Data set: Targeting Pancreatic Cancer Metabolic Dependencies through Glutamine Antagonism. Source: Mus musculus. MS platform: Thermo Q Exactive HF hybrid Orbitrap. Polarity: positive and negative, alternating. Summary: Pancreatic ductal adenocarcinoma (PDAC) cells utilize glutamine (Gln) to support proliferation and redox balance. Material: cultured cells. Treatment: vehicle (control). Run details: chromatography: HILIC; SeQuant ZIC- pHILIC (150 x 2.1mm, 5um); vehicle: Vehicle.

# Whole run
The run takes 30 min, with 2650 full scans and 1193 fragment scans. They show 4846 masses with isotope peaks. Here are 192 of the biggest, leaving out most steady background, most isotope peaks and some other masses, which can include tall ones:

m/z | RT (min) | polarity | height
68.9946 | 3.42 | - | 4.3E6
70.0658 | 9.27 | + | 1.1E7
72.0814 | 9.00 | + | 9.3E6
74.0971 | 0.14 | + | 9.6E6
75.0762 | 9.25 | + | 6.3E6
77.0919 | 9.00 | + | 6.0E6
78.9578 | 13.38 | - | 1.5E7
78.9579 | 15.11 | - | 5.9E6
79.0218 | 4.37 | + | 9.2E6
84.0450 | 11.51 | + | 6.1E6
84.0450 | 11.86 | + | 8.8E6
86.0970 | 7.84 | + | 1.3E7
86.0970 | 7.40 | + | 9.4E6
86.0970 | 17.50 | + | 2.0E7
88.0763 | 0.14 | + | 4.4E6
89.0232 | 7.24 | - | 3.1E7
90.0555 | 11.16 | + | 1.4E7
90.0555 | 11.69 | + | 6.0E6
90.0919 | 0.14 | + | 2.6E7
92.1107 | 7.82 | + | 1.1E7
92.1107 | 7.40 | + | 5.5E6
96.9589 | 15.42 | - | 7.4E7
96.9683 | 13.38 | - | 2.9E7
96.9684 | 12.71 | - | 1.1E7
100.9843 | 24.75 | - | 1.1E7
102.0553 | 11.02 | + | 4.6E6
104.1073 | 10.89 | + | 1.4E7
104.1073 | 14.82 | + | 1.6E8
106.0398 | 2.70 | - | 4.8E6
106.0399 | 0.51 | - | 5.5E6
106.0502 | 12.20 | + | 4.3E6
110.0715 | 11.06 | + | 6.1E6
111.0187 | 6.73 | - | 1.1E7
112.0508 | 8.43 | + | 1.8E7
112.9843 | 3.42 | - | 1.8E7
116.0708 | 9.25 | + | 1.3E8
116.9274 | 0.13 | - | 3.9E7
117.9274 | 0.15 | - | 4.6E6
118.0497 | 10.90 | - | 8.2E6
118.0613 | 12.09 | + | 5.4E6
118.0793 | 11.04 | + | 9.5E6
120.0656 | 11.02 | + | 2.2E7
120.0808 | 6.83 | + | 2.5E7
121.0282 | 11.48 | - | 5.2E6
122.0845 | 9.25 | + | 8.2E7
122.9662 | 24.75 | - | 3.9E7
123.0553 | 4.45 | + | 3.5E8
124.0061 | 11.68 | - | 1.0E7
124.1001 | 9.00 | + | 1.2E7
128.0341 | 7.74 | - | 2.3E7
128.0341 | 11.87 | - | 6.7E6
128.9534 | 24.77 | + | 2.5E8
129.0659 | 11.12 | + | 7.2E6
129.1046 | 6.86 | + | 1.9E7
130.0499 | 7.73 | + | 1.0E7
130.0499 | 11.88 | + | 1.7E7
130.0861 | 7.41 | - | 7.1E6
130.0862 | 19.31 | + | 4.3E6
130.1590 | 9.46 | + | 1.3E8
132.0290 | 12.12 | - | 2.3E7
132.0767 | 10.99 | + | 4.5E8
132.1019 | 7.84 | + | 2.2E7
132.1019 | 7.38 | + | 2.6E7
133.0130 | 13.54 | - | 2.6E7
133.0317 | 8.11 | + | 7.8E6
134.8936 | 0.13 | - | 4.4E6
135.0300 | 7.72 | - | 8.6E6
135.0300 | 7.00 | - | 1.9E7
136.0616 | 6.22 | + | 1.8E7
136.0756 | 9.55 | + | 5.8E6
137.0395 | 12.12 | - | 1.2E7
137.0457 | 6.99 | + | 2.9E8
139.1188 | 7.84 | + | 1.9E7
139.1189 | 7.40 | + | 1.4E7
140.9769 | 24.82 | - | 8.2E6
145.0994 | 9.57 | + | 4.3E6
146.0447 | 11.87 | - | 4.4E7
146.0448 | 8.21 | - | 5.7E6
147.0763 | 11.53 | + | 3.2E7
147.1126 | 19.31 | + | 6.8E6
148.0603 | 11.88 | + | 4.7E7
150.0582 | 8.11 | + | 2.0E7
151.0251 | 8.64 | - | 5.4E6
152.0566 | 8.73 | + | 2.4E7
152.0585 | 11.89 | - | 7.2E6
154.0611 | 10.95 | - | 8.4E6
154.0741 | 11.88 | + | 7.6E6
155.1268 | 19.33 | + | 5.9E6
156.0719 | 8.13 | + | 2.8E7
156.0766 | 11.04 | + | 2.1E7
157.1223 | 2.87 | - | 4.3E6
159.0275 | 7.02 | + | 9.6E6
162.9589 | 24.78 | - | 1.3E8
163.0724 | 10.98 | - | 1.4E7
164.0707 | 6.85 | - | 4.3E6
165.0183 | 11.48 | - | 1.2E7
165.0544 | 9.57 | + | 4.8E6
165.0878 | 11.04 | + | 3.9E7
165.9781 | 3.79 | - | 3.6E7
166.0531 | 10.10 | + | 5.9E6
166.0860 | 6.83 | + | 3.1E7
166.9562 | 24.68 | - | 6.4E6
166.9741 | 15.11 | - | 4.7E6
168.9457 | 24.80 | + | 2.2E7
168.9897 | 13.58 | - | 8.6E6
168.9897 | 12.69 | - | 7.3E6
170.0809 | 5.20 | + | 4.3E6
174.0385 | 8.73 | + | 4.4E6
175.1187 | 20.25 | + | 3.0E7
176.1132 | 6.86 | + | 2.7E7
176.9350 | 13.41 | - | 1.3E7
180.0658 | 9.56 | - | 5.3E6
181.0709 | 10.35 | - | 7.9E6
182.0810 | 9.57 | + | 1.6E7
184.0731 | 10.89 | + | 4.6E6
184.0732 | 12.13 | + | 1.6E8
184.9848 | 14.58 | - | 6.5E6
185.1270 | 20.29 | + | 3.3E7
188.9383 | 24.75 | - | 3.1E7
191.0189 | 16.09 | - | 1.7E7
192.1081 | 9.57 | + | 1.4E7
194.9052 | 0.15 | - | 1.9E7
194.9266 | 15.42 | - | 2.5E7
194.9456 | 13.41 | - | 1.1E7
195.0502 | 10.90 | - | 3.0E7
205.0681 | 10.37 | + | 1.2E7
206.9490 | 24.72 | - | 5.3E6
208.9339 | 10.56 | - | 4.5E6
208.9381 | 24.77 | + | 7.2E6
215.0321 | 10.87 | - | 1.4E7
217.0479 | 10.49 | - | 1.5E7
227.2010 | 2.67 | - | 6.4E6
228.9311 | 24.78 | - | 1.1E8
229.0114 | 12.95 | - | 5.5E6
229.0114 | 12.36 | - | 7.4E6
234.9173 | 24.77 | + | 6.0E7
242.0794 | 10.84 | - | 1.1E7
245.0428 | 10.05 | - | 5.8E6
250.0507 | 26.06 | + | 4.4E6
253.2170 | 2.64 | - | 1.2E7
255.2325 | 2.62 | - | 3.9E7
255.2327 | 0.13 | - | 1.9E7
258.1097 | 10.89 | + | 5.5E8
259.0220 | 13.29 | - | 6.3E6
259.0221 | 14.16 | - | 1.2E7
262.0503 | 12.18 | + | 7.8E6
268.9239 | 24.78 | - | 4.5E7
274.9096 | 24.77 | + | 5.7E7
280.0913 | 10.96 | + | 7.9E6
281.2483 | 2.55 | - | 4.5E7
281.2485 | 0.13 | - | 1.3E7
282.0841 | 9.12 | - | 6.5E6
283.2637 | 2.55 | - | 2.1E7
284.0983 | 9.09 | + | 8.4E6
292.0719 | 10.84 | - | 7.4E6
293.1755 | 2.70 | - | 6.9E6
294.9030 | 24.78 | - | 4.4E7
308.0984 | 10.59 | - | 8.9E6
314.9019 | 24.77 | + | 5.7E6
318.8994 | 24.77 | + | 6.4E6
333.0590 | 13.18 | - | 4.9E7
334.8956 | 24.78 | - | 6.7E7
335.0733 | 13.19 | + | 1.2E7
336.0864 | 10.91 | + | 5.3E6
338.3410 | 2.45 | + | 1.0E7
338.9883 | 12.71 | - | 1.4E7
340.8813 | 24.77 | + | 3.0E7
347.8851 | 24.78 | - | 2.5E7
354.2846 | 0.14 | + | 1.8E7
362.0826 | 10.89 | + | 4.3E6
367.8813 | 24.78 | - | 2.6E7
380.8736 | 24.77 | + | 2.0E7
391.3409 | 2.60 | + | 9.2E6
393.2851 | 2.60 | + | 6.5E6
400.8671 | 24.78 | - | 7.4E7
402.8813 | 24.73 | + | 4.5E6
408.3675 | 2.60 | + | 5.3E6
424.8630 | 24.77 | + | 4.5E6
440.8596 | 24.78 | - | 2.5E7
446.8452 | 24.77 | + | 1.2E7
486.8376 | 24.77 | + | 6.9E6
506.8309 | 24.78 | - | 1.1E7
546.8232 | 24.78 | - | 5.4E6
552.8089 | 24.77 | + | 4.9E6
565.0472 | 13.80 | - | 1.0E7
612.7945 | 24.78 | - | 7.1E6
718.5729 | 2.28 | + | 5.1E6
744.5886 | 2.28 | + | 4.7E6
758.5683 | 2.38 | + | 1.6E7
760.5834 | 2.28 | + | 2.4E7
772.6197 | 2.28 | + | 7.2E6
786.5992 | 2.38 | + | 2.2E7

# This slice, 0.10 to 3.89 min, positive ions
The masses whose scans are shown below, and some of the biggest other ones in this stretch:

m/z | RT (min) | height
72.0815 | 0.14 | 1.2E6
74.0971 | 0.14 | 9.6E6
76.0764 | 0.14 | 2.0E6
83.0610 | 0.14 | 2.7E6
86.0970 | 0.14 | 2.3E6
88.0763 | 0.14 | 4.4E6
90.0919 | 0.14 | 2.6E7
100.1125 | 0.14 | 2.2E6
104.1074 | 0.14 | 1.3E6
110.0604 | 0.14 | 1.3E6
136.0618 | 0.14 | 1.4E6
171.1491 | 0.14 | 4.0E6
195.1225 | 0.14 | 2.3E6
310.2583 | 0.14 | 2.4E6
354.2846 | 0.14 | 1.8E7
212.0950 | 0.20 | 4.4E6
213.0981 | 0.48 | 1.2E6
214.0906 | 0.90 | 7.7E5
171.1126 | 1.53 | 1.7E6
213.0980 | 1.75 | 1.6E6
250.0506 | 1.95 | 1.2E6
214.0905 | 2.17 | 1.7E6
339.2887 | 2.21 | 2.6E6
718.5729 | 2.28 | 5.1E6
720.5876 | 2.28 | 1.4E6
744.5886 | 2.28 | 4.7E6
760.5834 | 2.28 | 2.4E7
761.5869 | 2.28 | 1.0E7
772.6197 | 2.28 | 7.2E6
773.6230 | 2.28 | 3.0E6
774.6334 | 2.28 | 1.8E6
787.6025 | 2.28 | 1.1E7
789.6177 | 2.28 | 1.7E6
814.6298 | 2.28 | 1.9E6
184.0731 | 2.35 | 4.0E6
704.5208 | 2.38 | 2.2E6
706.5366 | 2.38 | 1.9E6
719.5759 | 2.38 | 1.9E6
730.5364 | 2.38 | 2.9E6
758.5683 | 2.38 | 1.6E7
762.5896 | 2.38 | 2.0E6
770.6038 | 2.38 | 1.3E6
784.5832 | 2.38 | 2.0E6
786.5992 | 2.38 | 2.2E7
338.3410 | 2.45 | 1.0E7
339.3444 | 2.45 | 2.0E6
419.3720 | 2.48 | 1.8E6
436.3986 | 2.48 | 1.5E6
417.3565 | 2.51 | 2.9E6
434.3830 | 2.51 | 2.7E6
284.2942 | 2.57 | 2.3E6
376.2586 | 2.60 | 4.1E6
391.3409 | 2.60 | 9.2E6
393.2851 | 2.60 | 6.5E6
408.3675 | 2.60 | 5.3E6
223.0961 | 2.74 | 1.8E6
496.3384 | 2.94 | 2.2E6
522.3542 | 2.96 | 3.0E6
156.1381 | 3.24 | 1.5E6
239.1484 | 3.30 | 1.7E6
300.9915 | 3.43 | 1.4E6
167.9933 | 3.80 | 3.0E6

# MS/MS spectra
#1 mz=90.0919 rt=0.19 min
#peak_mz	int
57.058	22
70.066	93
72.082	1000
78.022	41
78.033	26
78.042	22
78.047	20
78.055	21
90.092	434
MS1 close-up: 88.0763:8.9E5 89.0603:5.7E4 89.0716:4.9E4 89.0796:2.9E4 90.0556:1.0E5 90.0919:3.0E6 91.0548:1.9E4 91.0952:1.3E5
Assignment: Ion C4H12NO+, likely [M+H]+ of C4H11NO; structure open. (p = 0.81).
Possible structures for C4H11NO [M+H]+ (probability):
Dimethylethanolamine, CN(C)CCO: 48%
2-(ethylamino)ethanol, CCNCCO: 4%
not listed: 48%
Peaks:
90.092 C4H12NO+ (precursor)
72.082 C4H10N+

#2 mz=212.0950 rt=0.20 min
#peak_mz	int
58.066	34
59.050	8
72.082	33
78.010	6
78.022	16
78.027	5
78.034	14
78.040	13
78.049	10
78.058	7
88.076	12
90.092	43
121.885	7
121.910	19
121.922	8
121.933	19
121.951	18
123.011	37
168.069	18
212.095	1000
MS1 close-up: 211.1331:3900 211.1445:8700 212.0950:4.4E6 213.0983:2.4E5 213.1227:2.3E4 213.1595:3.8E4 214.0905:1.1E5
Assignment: Composition C7H18NO4S+; not identified further. (p = 0.96). Class: Organic sulfonic acids and derivatives. A better scan would help confirm this.
Possible structures for C7H17NO4S [M+H]+ (probability):
C[N+](C)(CCO)CCCS(=O)(=O)[O-]: 34%
not listed: 66%
Peaks:
212.095 C7H18NO4S+ (precursor)
123.011 C3H7O3S+
90.092 C4H12NO+
88.076 C4H10NO+
78.034 C5H4N+
72.082 C4H10N+
59.050 C3H7O+
58.066 C3H8N+

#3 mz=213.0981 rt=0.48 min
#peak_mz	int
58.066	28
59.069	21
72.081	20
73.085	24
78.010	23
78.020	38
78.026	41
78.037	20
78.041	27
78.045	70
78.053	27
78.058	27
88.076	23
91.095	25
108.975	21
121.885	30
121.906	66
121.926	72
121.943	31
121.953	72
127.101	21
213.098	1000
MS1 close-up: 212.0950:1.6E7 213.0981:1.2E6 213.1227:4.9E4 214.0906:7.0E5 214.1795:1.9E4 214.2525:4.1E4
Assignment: Best ion formula, uncertain: C7H18NO4S+. The selected precursor is its M+1 isotope peak.

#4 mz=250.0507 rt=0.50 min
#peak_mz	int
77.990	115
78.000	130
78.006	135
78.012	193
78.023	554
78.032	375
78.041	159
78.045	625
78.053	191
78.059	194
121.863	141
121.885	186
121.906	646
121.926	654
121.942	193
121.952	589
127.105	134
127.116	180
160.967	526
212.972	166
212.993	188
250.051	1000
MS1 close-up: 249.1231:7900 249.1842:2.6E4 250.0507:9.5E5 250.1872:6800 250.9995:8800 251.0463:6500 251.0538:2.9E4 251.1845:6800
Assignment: Best ion formula, uncertain: C7H17KNO4S+. Another ion of the same compound would help confirm this. Some main peaks are unassigned, so the spectrum may be mixed.

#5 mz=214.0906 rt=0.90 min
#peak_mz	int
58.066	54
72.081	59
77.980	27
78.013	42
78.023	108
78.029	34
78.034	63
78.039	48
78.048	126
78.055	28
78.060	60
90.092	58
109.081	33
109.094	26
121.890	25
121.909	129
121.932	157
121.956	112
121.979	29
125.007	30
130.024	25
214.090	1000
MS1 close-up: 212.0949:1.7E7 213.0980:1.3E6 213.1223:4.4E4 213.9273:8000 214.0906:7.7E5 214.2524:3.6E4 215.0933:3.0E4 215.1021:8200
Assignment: No annotation.

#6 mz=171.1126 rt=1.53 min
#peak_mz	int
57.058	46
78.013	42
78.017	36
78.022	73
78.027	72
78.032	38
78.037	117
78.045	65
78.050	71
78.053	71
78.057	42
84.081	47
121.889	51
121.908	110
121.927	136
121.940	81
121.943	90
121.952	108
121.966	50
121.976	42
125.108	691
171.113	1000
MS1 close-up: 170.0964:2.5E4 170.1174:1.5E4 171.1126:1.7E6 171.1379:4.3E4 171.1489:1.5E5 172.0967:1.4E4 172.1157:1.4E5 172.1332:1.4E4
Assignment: Ion C8H15N2O2+, likely [M+H]+ of C8H14N2O2; structure open.

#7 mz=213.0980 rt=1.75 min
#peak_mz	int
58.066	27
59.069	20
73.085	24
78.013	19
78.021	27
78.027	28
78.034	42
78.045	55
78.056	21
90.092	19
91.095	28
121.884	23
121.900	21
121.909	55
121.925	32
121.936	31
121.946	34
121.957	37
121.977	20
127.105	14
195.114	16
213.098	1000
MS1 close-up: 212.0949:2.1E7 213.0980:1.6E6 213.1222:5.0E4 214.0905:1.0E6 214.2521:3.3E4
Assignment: Best ion formula, uncertain: C7H18NO4S+. The selected precursor is its M+1 isotope peak.

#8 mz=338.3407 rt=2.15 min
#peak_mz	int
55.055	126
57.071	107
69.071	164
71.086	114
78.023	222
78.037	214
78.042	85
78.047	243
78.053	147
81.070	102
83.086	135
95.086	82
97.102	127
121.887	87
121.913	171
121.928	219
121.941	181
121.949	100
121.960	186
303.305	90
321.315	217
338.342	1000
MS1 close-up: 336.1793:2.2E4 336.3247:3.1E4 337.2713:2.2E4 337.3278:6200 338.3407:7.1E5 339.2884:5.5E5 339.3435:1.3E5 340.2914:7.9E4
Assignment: Tentatively the lipid FA 22:1 amide (C22H43NO, [M+H]+).

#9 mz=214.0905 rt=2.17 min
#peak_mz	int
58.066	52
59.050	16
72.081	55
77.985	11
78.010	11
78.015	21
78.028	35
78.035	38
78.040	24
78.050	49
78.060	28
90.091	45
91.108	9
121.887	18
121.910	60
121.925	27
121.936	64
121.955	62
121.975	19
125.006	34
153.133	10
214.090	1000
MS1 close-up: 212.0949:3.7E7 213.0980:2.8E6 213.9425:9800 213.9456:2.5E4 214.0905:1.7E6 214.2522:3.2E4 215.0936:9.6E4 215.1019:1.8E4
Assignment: Unknown.

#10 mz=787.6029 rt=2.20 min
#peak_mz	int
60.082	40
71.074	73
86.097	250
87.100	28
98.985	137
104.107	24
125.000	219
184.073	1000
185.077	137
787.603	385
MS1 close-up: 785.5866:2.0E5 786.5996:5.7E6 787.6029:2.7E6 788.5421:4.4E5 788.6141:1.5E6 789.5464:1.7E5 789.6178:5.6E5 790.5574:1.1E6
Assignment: Composition C44H85NO8P+; not identified further. The selected precursor is its M+1 isotope peak. (p = 0.98)

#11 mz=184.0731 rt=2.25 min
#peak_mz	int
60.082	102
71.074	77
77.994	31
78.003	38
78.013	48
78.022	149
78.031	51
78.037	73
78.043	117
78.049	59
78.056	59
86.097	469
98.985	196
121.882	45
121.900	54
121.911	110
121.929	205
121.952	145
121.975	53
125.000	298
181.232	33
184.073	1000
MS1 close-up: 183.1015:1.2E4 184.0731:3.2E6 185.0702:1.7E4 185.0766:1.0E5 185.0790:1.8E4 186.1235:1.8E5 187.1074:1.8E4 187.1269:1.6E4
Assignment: Composition C5H15NO4P+; not identified further. (p = 0.98). Class: Organic phosphoric acids and derivatives. Possibly formed in the source.
Peaks:
184.073 C5H15NO4P+ (precursor)
125.000 C2H6O4P+
98.985 H4O4P+
86.097 C5H12N+
60.082 C3H10N+

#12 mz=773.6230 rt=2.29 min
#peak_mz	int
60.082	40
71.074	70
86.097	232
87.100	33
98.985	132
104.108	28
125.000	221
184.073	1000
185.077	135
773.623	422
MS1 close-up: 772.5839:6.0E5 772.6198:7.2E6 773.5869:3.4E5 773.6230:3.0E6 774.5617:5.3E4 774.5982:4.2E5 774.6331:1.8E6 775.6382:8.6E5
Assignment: [M+H]+ of PC O-36:2, C44H86NO7P. The selected precursor is its M+1 isotope peak. (p = 0.91)

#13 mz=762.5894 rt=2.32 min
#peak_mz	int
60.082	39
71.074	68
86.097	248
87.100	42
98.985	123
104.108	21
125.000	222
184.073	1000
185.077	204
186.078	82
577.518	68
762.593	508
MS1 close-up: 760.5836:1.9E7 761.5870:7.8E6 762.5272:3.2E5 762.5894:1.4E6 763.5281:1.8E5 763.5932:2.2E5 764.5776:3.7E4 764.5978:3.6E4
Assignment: Ion C42H83NO8P+, likely [M+H]+ of C42H82NO8P; structure open. (p = 0.90) Class: Glycerophospholipids. The selected precursor is its M+2 isotope peak.

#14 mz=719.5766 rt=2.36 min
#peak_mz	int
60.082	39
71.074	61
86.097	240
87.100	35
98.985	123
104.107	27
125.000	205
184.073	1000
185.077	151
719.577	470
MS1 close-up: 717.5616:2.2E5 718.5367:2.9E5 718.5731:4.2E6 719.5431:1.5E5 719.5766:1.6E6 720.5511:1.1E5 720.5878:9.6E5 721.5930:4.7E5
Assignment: [M+H]+ of PC O-32:1, C40H80NO7P. The selected precursor is its M+1 isotope peak. (p = 0.91)

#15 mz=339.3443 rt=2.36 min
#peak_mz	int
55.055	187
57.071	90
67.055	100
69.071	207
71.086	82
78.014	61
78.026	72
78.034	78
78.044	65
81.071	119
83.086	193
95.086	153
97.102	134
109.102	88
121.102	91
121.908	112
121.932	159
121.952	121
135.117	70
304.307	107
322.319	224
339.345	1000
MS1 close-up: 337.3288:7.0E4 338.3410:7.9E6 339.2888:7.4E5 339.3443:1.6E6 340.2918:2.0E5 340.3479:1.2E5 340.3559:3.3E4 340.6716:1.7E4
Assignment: Composition C22H44NO+; not identified further. The selected precursor is its M+1 isotope peak. (p = 0.98)

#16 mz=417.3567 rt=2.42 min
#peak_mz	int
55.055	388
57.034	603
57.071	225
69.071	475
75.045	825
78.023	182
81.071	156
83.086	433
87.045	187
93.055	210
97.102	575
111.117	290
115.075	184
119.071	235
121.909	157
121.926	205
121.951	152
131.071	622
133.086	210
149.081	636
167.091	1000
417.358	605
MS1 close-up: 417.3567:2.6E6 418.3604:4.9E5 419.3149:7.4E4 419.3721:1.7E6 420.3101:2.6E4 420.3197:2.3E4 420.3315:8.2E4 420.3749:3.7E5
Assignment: Ion C24H49O5+, likely [M+H]+ of C24H48O5; structure open. (p = 0.86).
Possible structures for C24H48O5 [M+H]+ (probability):
CCCCCCCCC=CCCCCCCCCOCC(O)COCC(O)CO: 44%
CCCCCCCCC=CCCCCCCCCOC(CO)COCC(O)CO: 12%
not listed: 44%
Peaks:
417.358 C24H49O5+ (precursor)
167.091 C6H15O5+
149.081 C6H13O4+
131.071 C6H11O3+
119.071 C5H11O3+
115.075 C6H11O2+
111.117 C8H15+
97.102 C7H13+
93.055 C3H9O3+
87.045 C4H7O2+
83.086 C6H11+
81.071 C6H9+
75.045 C3H7O2+
69.071 C5H9+
57.071 C4H9+
57.034 C3H5O+
55.055 C4H7+

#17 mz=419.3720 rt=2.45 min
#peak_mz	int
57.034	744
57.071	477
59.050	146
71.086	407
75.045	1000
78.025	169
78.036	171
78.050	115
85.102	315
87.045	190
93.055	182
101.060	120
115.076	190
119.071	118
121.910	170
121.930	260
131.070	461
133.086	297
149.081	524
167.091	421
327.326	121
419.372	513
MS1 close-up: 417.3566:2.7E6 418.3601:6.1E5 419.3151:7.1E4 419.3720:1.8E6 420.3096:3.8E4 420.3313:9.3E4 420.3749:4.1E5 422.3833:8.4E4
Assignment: Not annotated.

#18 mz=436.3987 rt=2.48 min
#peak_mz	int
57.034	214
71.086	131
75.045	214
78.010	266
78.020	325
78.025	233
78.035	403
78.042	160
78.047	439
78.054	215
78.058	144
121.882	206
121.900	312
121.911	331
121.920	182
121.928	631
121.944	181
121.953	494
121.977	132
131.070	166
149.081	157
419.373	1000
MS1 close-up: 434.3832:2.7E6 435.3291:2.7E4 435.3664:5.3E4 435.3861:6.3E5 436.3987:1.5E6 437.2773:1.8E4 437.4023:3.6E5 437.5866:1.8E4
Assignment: Composition C24H54NO5+; not identified further. Another ion of the same compound would help confirm this.

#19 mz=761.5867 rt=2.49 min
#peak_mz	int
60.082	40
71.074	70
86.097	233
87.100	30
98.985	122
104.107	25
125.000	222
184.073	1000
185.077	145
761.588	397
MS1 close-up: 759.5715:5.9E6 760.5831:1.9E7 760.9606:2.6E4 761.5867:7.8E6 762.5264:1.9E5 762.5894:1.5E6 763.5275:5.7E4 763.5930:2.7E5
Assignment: Composition C42H83NO8P+; not identified further. The selected precursor is its M+1 isotope peak. (p = 0.97)

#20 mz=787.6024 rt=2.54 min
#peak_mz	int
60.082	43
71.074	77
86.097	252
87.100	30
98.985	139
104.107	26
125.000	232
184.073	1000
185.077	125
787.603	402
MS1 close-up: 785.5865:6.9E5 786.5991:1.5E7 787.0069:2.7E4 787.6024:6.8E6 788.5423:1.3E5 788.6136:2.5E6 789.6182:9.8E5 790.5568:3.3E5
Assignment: Best ion formula, uncertain: C44H85NO8P+. (p = 0.86) Class: Glycerophospholipids. The selected precursor is its M+1 isotope peak.

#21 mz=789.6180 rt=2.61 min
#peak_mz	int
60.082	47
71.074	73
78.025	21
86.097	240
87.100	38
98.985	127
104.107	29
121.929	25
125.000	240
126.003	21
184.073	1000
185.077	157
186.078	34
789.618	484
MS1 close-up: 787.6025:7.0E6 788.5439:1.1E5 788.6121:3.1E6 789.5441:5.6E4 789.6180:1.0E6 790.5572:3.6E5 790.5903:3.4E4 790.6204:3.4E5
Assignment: [M+H]+ of PC 36:1, C44H86NO8P. The selected precursor is its M+1 isotope peak. (p = 0.90)

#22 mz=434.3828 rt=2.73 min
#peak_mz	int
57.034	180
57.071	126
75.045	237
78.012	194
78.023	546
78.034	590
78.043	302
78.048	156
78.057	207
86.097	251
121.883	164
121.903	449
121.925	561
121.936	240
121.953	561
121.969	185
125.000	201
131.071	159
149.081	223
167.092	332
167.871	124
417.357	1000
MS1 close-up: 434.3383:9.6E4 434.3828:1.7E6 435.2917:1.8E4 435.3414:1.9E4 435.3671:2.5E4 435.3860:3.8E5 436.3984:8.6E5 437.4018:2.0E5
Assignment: This mass peaks at the same time as that of scan 16, and the two masses fit one molecule, C24H48O5, as [M+H]+ there and [M+NH4]+ here. The ion is then C24H52NO5+.

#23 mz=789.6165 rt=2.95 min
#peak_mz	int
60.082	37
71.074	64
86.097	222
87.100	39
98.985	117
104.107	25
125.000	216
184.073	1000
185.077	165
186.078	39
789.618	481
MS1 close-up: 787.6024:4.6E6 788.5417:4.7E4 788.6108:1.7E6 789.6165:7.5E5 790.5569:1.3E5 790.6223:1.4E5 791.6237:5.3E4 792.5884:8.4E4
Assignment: Likely the lipid PC 36:1 (C44H86NO8P, [M+H]+). The selected precursor is its M+1 isotope peak. (p = 0.87)

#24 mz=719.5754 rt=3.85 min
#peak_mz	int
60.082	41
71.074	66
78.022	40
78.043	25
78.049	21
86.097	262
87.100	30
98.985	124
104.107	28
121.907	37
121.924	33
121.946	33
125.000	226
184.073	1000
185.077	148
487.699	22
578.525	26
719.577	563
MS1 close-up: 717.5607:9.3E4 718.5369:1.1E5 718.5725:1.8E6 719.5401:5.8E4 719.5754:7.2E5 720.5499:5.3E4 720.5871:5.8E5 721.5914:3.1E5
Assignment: [M+H]+ of PC O-32:1, C40H80NO7P. The selected precursor is its M+1 isotope peak. (p = 0.91)

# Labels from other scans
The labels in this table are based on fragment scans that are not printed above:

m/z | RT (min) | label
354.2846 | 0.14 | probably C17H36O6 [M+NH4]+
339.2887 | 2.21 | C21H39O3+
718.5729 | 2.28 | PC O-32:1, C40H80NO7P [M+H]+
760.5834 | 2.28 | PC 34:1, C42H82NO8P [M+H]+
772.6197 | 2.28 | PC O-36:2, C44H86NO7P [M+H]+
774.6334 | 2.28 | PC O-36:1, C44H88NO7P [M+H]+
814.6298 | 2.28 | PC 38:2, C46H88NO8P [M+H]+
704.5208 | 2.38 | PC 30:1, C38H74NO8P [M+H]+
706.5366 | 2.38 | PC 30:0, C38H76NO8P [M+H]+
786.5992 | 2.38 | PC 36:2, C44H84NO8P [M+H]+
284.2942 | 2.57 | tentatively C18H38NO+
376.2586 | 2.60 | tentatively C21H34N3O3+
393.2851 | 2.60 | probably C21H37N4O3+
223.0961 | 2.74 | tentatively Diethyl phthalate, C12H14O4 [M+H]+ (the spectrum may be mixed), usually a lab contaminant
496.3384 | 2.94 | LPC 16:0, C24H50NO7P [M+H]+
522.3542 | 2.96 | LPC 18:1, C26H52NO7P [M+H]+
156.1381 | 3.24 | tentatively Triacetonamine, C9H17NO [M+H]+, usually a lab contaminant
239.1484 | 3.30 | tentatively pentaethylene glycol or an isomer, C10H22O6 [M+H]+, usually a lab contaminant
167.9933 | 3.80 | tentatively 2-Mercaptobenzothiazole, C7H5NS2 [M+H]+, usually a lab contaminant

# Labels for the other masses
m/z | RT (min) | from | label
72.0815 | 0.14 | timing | probably [M+H-H2O]+ of the molecule that gives 90.0919 (C4H11NO)
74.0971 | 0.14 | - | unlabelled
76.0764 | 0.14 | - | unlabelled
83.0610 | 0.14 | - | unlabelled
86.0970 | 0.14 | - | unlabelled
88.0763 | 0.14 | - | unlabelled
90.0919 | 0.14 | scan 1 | probably C4H11NO [M+H]+
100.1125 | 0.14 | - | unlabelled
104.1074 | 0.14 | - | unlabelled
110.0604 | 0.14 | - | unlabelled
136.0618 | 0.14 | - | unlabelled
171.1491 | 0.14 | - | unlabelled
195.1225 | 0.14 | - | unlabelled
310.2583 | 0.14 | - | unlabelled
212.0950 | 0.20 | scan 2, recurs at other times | probably C7H18NO4S+ (perhaps background, or a peak's tail)
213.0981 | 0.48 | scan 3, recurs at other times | perhaps an isotope peak of C7H18NO4S+ (perhaps background, or a peak's tail)
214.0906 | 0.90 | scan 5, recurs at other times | unlabelled (perhaps background, or a peak's tail)
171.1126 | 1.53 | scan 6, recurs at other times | probably C8H14N2O2 [M+H]+ (perhaps background, or a peak's tail)
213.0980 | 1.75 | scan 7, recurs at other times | perhaps an isotope peak of C7H18NO4S+ (perhaps background, or a peak's tail)
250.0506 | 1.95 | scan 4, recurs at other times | tentatively C7H17KNO4S+ (the spectrum may be mixed) (perhaps background, or a peak's tail)
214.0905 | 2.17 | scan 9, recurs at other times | unlabelled (perhaps background, or a peak's tail)
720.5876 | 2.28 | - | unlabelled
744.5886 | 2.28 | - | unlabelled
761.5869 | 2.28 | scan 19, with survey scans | probably an isotope peak of 760.5834
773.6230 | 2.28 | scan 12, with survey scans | probably an isotope peak of 772.6197
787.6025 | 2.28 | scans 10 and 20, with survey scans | probably an isotope peak of 786.5992
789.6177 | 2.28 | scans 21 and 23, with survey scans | probably an isotope peak of 786.5992
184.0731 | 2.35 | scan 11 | C5H15NO4P+
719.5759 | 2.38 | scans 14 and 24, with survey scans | probably an isotope peak of 718.5729
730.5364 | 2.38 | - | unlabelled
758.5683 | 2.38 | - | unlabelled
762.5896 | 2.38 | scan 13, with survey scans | probably an isotope peak of 760.5834
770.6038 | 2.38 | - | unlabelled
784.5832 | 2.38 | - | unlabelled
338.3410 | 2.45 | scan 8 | tentatively FA 22:1 amide, C22H43NO [M+H]+, usually a lab contaminant
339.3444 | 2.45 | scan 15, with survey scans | probably an isotope peak of 338.3410
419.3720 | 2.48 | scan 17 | unlabelled
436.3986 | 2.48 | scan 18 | probably C24H54NO5+
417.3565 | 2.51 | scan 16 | probably C24H48O5 [M+H]+
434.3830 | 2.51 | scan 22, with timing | probably [M+NH4]+ of the molecule that gives 417.3565 (C24H48O5)
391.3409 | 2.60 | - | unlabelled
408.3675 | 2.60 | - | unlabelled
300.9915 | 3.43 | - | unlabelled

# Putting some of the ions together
- At 0.14 min, 2 masses probably come from one molecule, C4H11NO: 90.0919 [M+H]+ and 72.0815 [M+H-H2O]+.
- At 2.51 min, 2 masses probably come from one molecule, C24H48O5: 417.3565 [M+H]+ and 434.3830 [M+NH4]+.